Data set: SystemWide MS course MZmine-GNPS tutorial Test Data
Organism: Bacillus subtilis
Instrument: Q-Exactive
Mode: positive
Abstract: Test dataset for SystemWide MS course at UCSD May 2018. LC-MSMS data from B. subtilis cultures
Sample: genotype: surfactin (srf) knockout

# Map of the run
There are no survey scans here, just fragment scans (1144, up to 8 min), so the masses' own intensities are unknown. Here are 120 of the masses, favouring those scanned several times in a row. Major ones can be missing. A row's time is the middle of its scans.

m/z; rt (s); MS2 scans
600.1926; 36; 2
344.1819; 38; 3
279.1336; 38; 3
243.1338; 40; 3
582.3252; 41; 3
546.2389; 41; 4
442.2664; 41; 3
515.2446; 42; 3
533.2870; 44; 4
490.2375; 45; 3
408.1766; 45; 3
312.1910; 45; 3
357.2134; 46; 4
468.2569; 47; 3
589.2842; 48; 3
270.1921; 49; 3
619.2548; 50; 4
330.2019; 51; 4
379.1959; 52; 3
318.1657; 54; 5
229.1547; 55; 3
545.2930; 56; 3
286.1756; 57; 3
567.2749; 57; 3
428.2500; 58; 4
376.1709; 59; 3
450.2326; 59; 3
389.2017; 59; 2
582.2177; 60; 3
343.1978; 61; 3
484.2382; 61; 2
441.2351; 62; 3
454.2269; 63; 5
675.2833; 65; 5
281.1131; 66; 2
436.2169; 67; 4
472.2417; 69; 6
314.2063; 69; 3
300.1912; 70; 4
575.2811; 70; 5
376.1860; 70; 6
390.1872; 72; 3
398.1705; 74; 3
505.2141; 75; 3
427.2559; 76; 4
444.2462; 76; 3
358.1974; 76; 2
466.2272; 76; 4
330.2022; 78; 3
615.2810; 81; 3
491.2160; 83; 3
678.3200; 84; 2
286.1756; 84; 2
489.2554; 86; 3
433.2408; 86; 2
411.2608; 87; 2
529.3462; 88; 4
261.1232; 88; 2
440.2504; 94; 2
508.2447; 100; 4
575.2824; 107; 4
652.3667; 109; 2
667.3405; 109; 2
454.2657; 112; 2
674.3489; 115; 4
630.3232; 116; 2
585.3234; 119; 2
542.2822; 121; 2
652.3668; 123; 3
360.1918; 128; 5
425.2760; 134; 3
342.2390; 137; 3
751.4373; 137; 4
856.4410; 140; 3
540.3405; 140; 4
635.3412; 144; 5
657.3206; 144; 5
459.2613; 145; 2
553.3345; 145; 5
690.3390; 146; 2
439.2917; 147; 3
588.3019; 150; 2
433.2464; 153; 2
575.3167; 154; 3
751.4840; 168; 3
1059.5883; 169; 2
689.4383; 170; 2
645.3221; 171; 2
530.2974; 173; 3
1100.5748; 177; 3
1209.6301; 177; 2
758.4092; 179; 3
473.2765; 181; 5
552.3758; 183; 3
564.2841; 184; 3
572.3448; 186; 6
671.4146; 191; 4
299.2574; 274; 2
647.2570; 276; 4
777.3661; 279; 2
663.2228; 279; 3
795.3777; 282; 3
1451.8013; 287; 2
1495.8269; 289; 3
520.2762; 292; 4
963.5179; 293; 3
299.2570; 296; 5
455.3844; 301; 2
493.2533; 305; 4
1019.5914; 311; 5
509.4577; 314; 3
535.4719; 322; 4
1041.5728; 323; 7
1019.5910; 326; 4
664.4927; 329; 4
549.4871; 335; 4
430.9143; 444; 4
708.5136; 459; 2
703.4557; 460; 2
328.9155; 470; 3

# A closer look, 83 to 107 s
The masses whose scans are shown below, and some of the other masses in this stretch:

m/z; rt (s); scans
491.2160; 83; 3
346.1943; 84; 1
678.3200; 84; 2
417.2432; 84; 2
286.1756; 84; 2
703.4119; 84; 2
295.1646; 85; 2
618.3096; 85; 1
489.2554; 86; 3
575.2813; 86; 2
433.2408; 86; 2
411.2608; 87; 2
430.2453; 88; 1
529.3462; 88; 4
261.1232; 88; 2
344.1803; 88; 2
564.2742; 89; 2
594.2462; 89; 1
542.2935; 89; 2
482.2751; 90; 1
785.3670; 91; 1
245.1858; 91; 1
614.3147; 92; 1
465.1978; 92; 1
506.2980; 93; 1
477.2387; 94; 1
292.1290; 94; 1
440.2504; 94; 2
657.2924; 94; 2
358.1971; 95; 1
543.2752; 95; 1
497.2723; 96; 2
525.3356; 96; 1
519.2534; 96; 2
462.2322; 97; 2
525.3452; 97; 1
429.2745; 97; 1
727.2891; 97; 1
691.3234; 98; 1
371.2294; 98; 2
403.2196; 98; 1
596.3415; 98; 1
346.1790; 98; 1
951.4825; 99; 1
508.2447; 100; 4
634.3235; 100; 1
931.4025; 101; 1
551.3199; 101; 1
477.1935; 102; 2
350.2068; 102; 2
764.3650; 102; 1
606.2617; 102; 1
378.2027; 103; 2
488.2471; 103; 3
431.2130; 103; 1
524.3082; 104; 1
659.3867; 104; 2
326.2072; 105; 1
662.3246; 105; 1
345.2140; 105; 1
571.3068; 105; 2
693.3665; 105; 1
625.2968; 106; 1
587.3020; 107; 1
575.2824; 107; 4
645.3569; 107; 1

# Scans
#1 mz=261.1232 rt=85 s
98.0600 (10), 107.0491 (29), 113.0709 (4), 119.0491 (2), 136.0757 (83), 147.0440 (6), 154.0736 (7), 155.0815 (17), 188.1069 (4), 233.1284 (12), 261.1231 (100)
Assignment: Level 2: cyclo(tyrosyl-prolyl) | C14H16N2O3 | [M+H]+ | O=C1C(Cc2ccc(O)cc2)N=C(O)C2CCCN12

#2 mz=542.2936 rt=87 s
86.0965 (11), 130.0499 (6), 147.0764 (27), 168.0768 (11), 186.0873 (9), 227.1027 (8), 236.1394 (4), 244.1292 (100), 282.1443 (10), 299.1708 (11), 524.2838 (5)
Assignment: C23H40N7O8+; most likely C23H39N7O8 as [M+H]+. No structure assigned. Class: Polypeptides.
Ranked candidates for C23H39N7O8 [M+H]+: CC(C)CC(NC(=O)CNC(=O)C(N)CCC(N)=O)C(=O)N1CCCC1C(=O)NC(CCC(N)=O)C(=O)O (in silico), p=0.10; CCC(C)C(NC(=O)CNC(=O)C(N)CCC(N)=O)C(=O)N1CCCC1C(=O)NC(CCC(N)=O)C(=O)O (in silico), p=0.03; not listed, p=0.87

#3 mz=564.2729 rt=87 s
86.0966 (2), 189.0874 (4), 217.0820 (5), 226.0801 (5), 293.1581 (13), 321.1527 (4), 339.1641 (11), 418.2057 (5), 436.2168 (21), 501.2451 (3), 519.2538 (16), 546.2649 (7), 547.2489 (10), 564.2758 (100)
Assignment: Appears at about the same time as scan 2, and the two masses fit one molecule, C23H39N7O8, as [M+H]+ there and [M+Na]+ here. That would make the ion C23H39N7NaO8+.

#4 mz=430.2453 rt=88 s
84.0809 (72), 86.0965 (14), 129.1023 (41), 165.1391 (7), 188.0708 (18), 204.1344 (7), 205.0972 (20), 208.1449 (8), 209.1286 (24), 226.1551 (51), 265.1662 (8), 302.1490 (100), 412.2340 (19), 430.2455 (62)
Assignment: Losses from the precursor: H2O to 412.2340. [M+H]+ of C22H31N5O4; probably NCCCCC(N)C(=O)N1CCCC1C(=O)NC(Cc1c[nH]c2ccccc12)C(=O)O or a near isomer.

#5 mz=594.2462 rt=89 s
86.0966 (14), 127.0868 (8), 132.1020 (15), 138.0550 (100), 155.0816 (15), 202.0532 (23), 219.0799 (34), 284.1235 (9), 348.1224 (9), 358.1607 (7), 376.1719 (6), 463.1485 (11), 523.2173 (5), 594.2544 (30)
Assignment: C23H40N5O11S+; most likely C23H39N5O11S as [M+H]+. No structure assigned.

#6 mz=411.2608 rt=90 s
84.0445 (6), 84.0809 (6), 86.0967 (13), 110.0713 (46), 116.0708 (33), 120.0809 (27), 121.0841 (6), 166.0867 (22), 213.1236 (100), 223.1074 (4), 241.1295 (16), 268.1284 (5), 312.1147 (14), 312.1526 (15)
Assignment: Best ion formula, uncertain: C20H35N4O5+.

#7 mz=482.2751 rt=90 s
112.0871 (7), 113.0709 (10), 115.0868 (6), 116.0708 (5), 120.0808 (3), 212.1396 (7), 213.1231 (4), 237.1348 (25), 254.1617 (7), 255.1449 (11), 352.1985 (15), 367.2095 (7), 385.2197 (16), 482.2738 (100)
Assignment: Small ions: 120.0808 C8H10N+, 116.0708 C5H10NO2+, 115.0868 C5H11N2O+, 113.0709 C5H9N2O+, 112.0871 C5H10N3+.

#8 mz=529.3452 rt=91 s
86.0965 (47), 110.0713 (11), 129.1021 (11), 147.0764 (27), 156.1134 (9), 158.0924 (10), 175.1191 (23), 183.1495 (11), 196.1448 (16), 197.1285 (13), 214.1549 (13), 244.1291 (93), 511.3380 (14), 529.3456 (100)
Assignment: C23H45N8O6+; most likely C23H44N8O6 as [M+H]+. No structure assigned. Class: Polypeptides.

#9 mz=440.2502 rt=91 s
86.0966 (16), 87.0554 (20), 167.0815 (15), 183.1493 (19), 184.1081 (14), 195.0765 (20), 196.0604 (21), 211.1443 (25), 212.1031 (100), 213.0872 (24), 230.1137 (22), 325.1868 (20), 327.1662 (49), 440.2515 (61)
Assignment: C20H34N5O6+; most likely C20H33N5O6 as [M+H]+. No structure assigned.
Ranked candidates for C20H33N5O6 [M+H]+: CC(C)CC(N)C(=O)N1CCCC1C(=O)NC(CC(N)=O)C(=O)N1CCCC1C(=O)O (in silico), p=0.06; CCC(C)C(N)C(=O)N1CCCC1C(=O)NC(CC(N)=O)C(=O)N1CCCC1C(=O)O (in silico), p=0.04; not listed, p=0.90

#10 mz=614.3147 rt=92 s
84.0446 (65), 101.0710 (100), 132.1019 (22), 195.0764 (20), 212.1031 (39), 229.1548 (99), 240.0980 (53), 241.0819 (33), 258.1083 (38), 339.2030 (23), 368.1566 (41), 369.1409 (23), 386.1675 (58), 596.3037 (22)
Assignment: C26H44N7O10+; most likely C26H43N7O10 as [M+H]+. No structure assigned.

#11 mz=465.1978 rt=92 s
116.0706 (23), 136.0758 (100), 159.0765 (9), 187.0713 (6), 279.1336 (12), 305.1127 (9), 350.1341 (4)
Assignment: C21H29N4O8+; most likely C21H28N4O8 as [M+H]+. No structure assigned.

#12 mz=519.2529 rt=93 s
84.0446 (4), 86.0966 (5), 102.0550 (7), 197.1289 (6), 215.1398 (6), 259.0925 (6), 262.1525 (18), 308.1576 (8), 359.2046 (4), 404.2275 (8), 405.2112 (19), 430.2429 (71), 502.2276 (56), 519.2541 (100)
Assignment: C22H36N6NaO7+; most likely C22H36N6O7 as [M+Na]+. No structure assigned.
Ranked candidates for C22H36N6O7 [M+Na]+: CCC(C)C(NC(=O)C1CCCN1C(=O)CN)C(=O)N1CCCC1C(=O)NC(CC(N)=O)C(=O)O, p=0.08; CC(C)CC(NC(=O)C1CCCN1C(=O)CN)C(=O)N1CCCC1C(=O)NC(CC(N)=O)C(=O)O (in silico), p=0.03; not listed, p=0.89

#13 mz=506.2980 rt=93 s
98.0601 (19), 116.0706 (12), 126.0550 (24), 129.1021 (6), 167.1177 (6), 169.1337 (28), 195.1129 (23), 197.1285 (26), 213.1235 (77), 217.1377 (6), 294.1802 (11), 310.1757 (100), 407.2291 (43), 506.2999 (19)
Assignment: C25H40N5O6+; most likely C25H39N5O6 as [M+H]+. No structure assigned.
Ranked candidates for C25H39N5O6 [M+H]+: CC(C)C(N)C(=O)N1CCCC1C(=O)N1CCCC1C(=O)N1CCCC1C(=O)N1CCCC1C(=O)O (in silico), p=0.20; not listed, p=0.80

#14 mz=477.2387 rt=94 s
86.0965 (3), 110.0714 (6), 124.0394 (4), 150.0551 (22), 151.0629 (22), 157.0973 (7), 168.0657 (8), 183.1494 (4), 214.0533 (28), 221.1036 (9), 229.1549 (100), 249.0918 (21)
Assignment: Ion formula C20H37N4O7S+; adduct and structure open.

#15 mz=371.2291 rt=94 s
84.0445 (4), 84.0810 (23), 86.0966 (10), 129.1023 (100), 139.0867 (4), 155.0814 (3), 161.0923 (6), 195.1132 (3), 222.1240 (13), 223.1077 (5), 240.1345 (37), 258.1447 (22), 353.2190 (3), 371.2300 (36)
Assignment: Ion formula C17H31N4O5+; adduct and structure open.
Ranked candidates: Glu-Lys-Leu, CC(C)CC(NC(=O)C(CCCCN)NC(=O)C(N)CCC(=O)O)C(=O)O as [M+H-H2O]+, p=0.06; CC(C)CC(NC(=O)C(CCCCN)NC(=O)C1CCC(=O)N1)C(=O)O as [M+H]+ (in silico), p=0.04; Glu-Lys-Ile, CCC(C)C(NC(=O)C(CCCCN)NC(=O)C(N)CCC(=O)O)C(=O)O as [M+H-H2O]+, p=0.04; not listed, p=0.86

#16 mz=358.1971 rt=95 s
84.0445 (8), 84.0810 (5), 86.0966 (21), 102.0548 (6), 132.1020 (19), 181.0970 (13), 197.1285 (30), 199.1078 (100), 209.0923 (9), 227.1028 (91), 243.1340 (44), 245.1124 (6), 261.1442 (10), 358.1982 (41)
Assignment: C16H28N3O6+; most likely C16H27N3O6 as [M+H]+. No structure assigned.

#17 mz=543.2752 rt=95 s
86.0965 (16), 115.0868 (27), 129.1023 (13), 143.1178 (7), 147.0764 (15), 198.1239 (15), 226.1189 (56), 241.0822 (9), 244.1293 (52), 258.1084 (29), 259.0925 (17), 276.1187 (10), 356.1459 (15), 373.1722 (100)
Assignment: C23H39N6O9+; most likely C23H38N6O9 as [M+H]+. No structure assigned.
Ranked candidates for C23H38N6O9 [M+H]+: CCC(C)C(NC(=O)CN)C(=O)N1CCCC1C(=O)NC(CCC(N)=O)C(=O)NC(CCC(=O)O)C(=O)O (in silico), p=0.12; CC(C)CC(NC(=O)CN)C(=O)N1CCCC1C(=O)NC(CCC(N)=O)C(=O)NC(CCC(=O)O)C(=O)O (in silico), p=0.09; not listed, p=0.79

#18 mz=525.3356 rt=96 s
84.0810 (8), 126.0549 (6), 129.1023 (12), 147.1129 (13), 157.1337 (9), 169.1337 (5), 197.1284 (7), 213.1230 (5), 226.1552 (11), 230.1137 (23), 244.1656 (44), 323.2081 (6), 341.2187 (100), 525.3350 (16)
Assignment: Small ions: 157.1337 C8H17N2O+, 147.1129 C6H15N2O2+, 129.1023 C6H13N2O+, 126.0549 C6H8NO2+, 84.0810 C5H10N+.

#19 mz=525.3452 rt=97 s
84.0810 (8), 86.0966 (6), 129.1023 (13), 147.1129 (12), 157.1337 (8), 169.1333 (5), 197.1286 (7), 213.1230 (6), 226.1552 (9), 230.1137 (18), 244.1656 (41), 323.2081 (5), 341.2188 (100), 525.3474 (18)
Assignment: Small ions: 157.1337 C8H17N2O+, 147.1129 C6H15N2O2+, 129.1023 C6H13N2O+, 86.0966 C5H12N+, 84.0810 C5H10N+.

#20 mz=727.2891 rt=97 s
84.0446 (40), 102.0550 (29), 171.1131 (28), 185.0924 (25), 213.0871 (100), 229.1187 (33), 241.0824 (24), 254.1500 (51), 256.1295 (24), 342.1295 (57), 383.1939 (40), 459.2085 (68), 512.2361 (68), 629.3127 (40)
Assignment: Losses from the precursor: H3PO4 to 629.3127. C27H48N6O15P+; most likely C27H47N6O15P as [M+H]+. No structure assigned.
Ranked candidates for C27H47N6O15P [M+H]+: CC(NC(=O)C(N)C(C)C)C(=O)NC(C(=O)NC(CCC(=O)O)C(=O)NC(CCC(=O)O)C(=O)NC(C(=O)O)C(C)C)C(C)OP(=O)(O)O (in silico), p=0.13; not listed, p=0.87

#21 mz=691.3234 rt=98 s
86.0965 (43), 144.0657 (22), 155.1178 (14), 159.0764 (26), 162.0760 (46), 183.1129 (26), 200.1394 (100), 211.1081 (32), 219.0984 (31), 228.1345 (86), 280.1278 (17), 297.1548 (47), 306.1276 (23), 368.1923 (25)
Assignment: Small ions: 159.0764 C6H11N2O3+, 155.1178 C8H15N2O+, 144.0657 C6H10NO3+, 86.0965 C5H12N+. Commonly read as 86.0965 (leucine or isoleucine immonium), though other structures fit. Tentative formulas, best first: C39H43N6O6+, score 0.19.

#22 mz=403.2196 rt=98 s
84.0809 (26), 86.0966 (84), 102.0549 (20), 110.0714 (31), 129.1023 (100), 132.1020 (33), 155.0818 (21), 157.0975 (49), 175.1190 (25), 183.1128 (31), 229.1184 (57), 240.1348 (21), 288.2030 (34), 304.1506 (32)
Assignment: Small ions: 157.0975 C7H13N2O2+, 132.1020 C6H14NO2+, 129.1023 C6H13N2O+, 110.0714 C5H8N3+, 86.0966 C5H12N+. Commonly read as 110.0714 (histidine immonium), 86.0966 (leucine or isoleucine immonium), though other structures fit. Tentative formulas, best first: C17H31N4O7+, score 0.22.

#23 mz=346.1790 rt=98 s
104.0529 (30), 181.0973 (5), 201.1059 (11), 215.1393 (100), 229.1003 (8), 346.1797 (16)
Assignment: [M+H]+ of C15H27N3O4S; probably Met-Pro-Val, CSCCC(N)C(=O)N1CCCC1C(=O)NC(C(=O)O)C(C)C or a near isomer.

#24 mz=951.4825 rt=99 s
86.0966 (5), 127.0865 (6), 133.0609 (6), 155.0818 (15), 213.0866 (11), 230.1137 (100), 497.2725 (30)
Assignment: Small ions: 155.0818 C7H11N2O2+, 127.0865 C6H11N2O+.

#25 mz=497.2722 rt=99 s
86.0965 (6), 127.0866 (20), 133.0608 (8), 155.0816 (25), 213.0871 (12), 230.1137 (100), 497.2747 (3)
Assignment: Elutes with scan 12, and together they fit one molecule, C22H36N6O7, as [M+Na]+ there and [M+H]+ here. [M+H]+ of C22H36N6O7; a weak lead is CCC(C)C(NC(=O)C1CCCN1C(=O)CN)C(=O)N1CCCC1C(=O)NC(CC(N)=O)C(=O)O or something close to it.

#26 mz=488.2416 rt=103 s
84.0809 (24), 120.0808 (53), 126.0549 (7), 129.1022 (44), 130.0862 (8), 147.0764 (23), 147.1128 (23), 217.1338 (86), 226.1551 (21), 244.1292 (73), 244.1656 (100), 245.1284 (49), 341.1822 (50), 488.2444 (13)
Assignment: Small ions: 147.1128 C6H15N2O2+, 147.0764 C5H11N2O3+, 129.1022 C6H13N2O+, 120.0808 C8H10N+, 84.0809 C5H10N+. Commonly read as 120.0808 (phenylalanine immonium), 84.0809 (lysine or pipecolate immonium), though other structures fit. Tentative formulas, best first: C22H38N3O7S+, score 0.14.

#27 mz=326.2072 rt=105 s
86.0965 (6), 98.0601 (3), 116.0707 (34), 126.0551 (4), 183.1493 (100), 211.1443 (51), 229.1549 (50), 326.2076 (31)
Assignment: C16H28N3O4+; most likely C16H27N3O4 as [M+H]+. No structure assigned.
Ranked candidates for C16H27N3O4 [M+H]+: Pro-Ile-Pro, CCC(C)C(NC(=O)C1CCCN1)C(=O)N1CCCC1C(=O)O, p=0.47; Pro-Leu-Pro, CC(C)CC(NC(=O)C1CCCN1)C(=O)N1CCCC1C(=O)O, p=0.14; not listed, p=0.39

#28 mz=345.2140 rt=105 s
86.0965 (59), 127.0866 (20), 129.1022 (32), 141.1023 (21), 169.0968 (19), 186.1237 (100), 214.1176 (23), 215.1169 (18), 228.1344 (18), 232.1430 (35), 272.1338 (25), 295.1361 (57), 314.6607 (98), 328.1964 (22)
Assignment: Small ions: 141.1023 C7H13N2O+, 129.1022 C6H13N2O+, 127.0866 C6H11N2O+, 86.0965 C5H12N+. Commonly read as 86.0965 (leucine or isoleucine immonium), though other structures fit.

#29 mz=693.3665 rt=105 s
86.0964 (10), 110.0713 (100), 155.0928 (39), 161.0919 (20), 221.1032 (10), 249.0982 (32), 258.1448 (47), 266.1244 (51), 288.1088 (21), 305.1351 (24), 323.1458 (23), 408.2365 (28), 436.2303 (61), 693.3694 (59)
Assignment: Small ions: 161.0919 C6H13N2O3+, 155.0928 C6H11N4O+, 110.0713 C5H8N3+, 86.0964 C5H12N+. Commonly read as 110.0713 (histidine immonium), though other structures fit. Tentative formulas, best first: C29H53N6O13+, score 0.10.

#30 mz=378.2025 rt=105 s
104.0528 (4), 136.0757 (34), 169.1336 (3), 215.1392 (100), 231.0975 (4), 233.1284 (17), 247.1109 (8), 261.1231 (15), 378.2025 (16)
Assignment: [M+H]+ of C19H27N3O5; probably Tyr-Pro-Val, CC(C)C(NC(=O)C1CCCN1C(=O)C(N)Cc1ccc(O)cc1)C(=O)O or a near isomer. Class: Carboxylic acids and derivatives.

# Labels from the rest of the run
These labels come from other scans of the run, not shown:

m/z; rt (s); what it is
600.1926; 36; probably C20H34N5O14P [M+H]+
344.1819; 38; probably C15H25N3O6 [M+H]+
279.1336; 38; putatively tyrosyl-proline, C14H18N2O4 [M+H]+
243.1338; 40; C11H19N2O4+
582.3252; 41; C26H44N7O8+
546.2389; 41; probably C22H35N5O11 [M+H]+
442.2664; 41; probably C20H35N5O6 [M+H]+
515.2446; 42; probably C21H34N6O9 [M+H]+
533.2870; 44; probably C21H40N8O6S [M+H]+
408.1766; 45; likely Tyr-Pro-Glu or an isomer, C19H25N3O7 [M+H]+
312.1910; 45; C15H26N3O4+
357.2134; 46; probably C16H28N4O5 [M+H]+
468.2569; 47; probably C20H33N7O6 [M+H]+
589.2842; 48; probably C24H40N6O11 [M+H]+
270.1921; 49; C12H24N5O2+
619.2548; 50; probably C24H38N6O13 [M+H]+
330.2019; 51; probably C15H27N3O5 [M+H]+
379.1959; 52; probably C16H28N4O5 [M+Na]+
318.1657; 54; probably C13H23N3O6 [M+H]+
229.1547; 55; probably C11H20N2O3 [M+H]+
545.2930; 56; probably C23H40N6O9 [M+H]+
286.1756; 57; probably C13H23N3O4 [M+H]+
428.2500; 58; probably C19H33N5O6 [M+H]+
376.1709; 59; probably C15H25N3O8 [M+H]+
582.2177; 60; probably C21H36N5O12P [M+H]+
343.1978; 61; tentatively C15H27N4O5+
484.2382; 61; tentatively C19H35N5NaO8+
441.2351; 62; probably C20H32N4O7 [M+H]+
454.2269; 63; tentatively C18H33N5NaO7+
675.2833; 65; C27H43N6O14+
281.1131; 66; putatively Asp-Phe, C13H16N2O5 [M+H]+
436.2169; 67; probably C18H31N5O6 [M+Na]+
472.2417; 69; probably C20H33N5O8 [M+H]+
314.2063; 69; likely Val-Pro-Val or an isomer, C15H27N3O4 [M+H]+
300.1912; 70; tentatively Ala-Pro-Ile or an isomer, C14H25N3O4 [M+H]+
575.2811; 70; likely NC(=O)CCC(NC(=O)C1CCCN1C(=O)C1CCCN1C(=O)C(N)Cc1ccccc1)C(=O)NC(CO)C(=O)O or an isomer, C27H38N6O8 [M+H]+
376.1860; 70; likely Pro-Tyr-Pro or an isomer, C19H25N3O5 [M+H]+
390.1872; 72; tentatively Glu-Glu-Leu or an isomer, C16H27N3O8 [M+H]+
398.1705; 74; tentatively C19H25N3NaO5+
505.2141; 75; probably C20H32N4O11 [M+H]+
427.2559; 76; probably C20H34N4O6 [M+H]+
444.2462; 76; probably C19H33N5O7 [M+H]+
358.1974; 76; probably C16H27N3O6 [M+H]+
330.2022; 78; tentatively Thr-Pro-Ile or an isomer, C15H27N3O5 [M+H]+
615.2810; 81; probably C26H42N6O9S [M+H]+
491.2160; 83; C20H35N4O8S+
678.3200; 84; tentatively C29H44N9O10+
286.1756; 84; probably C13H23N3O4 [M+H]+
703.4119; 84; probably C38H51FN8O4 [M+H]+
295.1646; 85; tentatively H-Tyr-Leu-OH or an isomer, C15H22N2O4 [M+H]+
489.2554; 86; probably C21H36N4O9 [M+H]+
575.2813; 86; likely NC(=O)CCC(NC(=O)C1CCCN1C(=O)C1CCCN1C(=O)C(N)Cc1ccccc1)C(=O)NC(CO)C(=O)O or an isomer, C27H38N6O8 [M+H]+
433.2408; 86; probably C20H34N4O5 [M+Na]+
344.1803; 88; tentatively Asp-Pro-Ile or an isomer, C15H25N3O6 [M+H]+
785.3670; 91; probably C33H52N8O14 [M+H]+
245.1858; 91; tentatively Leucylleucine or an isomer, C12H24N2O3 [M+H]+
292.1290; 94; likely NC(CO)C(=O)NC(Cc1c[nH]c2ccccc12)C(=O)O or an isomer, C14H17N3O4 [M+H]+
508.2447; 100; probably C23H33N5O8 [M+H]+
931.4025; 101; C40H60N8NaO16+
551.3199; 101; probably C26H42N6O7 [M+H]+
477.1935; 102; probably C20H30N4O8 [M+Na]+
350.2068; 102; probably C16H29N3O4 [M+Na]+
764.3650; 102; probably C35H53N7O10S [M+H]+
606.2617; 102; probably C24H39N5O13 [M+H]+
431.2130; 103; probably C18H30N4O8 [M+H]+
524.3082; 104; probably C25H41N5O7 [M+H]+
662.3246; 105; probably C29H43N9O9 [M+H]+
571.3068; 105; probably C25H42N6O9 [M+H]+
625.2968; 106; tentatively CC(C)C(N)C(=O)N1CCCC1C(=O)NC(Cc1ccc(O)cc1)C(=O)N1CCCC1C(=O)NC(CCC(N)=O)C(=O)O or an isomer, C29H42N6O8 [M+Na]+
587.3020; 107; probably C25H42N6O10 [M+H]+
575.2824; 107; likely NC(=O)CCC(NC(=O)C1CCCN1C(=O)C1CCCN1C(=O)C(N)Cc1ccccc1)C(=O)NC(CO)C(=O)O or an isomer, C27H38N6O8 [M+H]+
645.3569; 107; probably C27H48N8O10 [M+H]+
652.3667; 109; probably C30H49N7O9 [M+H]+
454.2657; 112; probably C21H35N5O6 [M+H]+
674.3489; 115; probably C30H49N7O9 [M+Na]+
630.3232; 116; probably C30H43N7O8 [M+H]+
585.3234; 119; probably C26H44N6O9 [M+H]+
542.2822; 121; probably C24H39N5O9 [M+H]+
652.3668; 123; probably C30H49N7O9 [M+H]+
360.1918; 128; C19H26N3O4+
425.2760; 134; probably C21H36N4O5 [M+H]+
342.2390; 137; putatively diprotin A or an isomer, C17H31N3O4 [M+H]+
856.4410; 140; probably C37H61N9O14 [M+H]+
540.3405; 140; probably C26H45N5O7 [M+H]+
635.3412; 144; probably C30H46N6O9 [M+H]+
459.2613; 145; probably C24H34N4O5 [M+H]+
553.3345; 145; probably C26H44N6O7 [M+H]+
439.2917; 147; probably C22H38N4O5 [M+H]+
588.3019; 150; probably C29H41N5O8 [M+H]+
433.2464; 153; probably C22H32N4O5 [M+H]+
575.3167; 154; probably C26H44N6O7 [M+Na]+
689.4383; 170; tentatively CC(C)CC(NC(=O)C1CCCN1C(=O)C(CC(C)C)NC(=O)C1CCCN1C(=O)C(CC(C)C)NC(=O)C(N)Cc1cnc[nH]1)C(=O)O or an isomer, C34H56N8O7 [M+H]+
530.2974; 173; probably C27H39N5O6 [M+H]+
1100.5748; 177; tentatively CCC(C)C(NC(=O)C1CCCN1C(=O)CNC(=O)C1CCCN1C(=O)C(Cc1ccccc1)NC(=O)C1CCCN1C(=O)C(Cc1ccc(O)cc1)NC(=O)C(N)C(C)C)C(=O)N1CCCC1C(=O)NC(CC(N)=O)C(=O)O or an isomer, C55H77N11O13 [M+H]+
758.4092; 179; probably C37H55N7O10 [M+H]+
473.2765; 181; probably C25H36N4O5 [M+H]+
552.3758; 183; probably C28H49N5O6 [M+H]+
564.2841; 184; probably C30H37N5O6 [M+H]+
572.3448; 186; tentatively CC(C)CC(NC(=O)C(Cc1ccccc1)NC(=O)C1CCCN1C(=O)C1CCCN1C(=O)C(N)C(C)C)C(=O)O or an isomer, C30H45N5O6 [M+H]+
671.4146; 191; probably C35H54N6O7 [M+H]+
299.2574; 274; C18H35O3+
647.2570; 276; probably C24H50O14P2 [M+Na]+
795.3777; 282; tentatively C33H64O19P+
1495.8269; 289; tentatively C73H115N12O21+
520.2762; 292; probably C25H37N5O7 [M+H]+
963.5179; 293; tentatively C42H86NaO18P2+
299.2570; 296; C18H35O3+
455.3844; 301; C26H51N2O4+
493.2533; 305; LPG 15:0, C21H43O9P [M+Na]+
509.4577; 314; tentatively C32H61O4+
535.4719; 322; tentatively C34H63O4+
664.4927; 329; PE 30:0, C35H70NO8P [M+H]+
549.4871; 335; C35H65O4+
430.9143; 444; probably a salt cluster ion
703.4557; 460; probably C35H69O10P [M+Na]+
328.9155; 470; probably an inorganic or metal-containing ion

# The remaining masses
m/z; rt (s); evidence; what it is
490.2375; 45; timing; probably [M+Na]+ of the molecule that gives 468.2569 (C20H33N7O6)
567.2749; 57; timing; probably [M+Na]+ of the molecule that gives 545.2930 (C23H40N6O9)
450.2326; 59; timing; probably [M+Na]+ of the molecule that gives 428.2500 (C19H33N5O6)
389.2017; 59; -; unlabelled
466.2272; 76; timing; probably [M+Na]+ of the molecule that gives 444.2462 (C19H33N5O7)
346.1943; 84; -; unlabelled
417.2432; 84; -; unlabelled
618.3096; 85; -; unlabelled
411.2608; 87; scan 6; tentatively C20H35N4O5+
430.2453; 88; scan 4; likely NCCCCC(N)C(=O)N1CCCC1C(=O)NC(Cc1c[nH]c2ccccc12)C(=O)O or an isomer, C22H31N5O4 [M+H]+
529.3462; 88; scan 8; probably C23H44N8O6 [M+H]+
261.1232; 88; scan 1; putatively cyclo(tyrosyl-prolyl), C14H16N2O3 [M+H]+
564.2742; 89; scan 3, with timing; probably [M+Na]+ of the molecule that gives 542.2935 (C23H39N7O8)
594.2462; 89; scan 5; probably C23H39N5O11S [M+H]+
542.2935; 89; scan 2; probably C23H39N7O8 [M+H]+
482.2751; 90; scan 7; unlabelled
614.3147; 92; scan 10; probably C26H43N7O10 [M+H]+
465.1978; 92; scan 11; probably C21H28N4O8 [M+H]+
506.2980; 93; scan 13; probably C25H39N5O6 [M+H]+
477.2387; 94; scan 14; C20H37N4O7S+
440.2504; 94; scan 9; probably C20H33N5O6 [M+H]+
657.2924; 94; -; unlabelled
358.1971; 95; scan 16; probably C16H27N3O6 [M+H]+
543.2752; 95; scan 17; probably C23H38N6O9 [M+H]+
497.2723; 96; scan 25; tentatively CCC(C)C(NC(=O)C1CCCN1C(=O)CN)C(=O)N1CCCC1C(=O)NC(CC(N)=O)C(=O)O or an isomer, C22H36N6O7 [M+H]+
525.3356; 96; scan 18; unlabelled
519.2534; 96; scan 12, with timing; probably [M+Na]+ of the molecule that gives 497.2723 (C22H36N6O7)
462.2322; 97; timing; probably [M+Na]+ of the molecule that gives 440.2504 (C20H33N5O6)
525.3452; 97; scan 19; unlabelled
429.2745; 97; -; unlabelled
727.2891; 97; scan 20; probably C27H47N6O15P [M+H]+
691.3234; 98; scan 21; unlabelled
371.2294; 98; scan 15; C17H31N4O5+
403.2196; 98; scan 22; unlabelled
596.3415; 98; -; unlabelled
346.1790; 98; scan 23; likely Met-Pro-Val or an isomer, C15H27N3O4S [M+H]+
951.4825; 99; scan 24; unlabelled
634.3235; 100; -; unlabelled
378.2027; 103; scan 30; likely Tyr-Pro-Val or an isomer, C19H27N3O5 [M+H]+
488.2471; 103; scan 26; unlabelled
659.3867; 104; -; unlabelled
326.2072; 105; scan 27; probably C16H27N3O4 [M+H]+
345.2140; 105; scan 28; unlabelled
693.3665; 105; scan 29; unlabelled
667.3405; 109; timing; probably [M+Na]+ of the molecule that gives 645.3569 (C27H48N8O10)
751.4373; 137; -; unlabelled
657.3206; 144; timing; probably [M+Na]+ of the molecule that gives 635.3412 (C30H46N6O9)
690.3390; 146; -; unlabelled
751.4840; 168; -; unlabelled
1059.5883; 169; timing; probably [2M+H]+ of the molecule that gives 530.2974 (C27H39N5O6)
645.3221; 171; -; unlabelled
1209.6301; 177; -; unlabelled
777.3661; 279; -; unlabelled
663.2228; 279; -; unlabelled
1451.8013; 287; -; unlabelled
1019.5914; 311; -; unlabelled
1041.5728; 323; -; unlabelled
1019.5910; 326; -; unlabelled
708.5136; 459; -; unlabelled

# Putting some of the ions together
- At 47 s, 2 masses probably come from one molecule, C20H33N7O6: 468.2569 [M+H]+ and 490.2375 [M+Na]+.
- At 56 s, 2 masses probably come from one molecule, C23H40N6O9: 545.2930 [M+H]+ and 567.2749 [M+Na]+.
- At 58 s, 2 masses probably come from one molecule, C19H33N5O6: 428.2500 [M+H]+ and 450.2326 [M+Na]+.
- At 76 s, 2 masses probably come from one molecule, C19H33N5O7: 444.2462 [M+H]+ and 466.2272 [M+Na]+.
- At 89 s, 2 masses probably come from one molecule, C23H39N7O8: 542.2935 [M+H]+ and 564.2742 [M+Na]+.
- At 94 s, 2 masses probably come from one molecule, C20H33N5O6: 440.2504 [M+H]+ and 462.2322 [M+Na]+.
- At 96 s, 2 masses probably come from one molecule, tentatively CCC(C)C(NC(=O)C1CCCN1C(=O)CN)C(=O)N1CCCC1C(=O)NC(CC(N)=O)C(=O)O or an isomer (C22H36N6O7): 497.2723 [M+H]+ and 519.2534 [M+Na]+.
- At 107 s, 2 masses probably come from one molecule, C27H48N8O10: 645.3569 [M+H]+ and 667.3405 [M+Na]+.
- At 144 s, 2 masses probably come from one molecule, C30H46N6O9: 635.3412 [M+H]+ and 657.3206 [M+Na]+.
- At 173 s, 2 masses probably come from one molecule, C27H39N5O6: 530.2974 [M+H]+ and 1059.5883 [2M+H]+.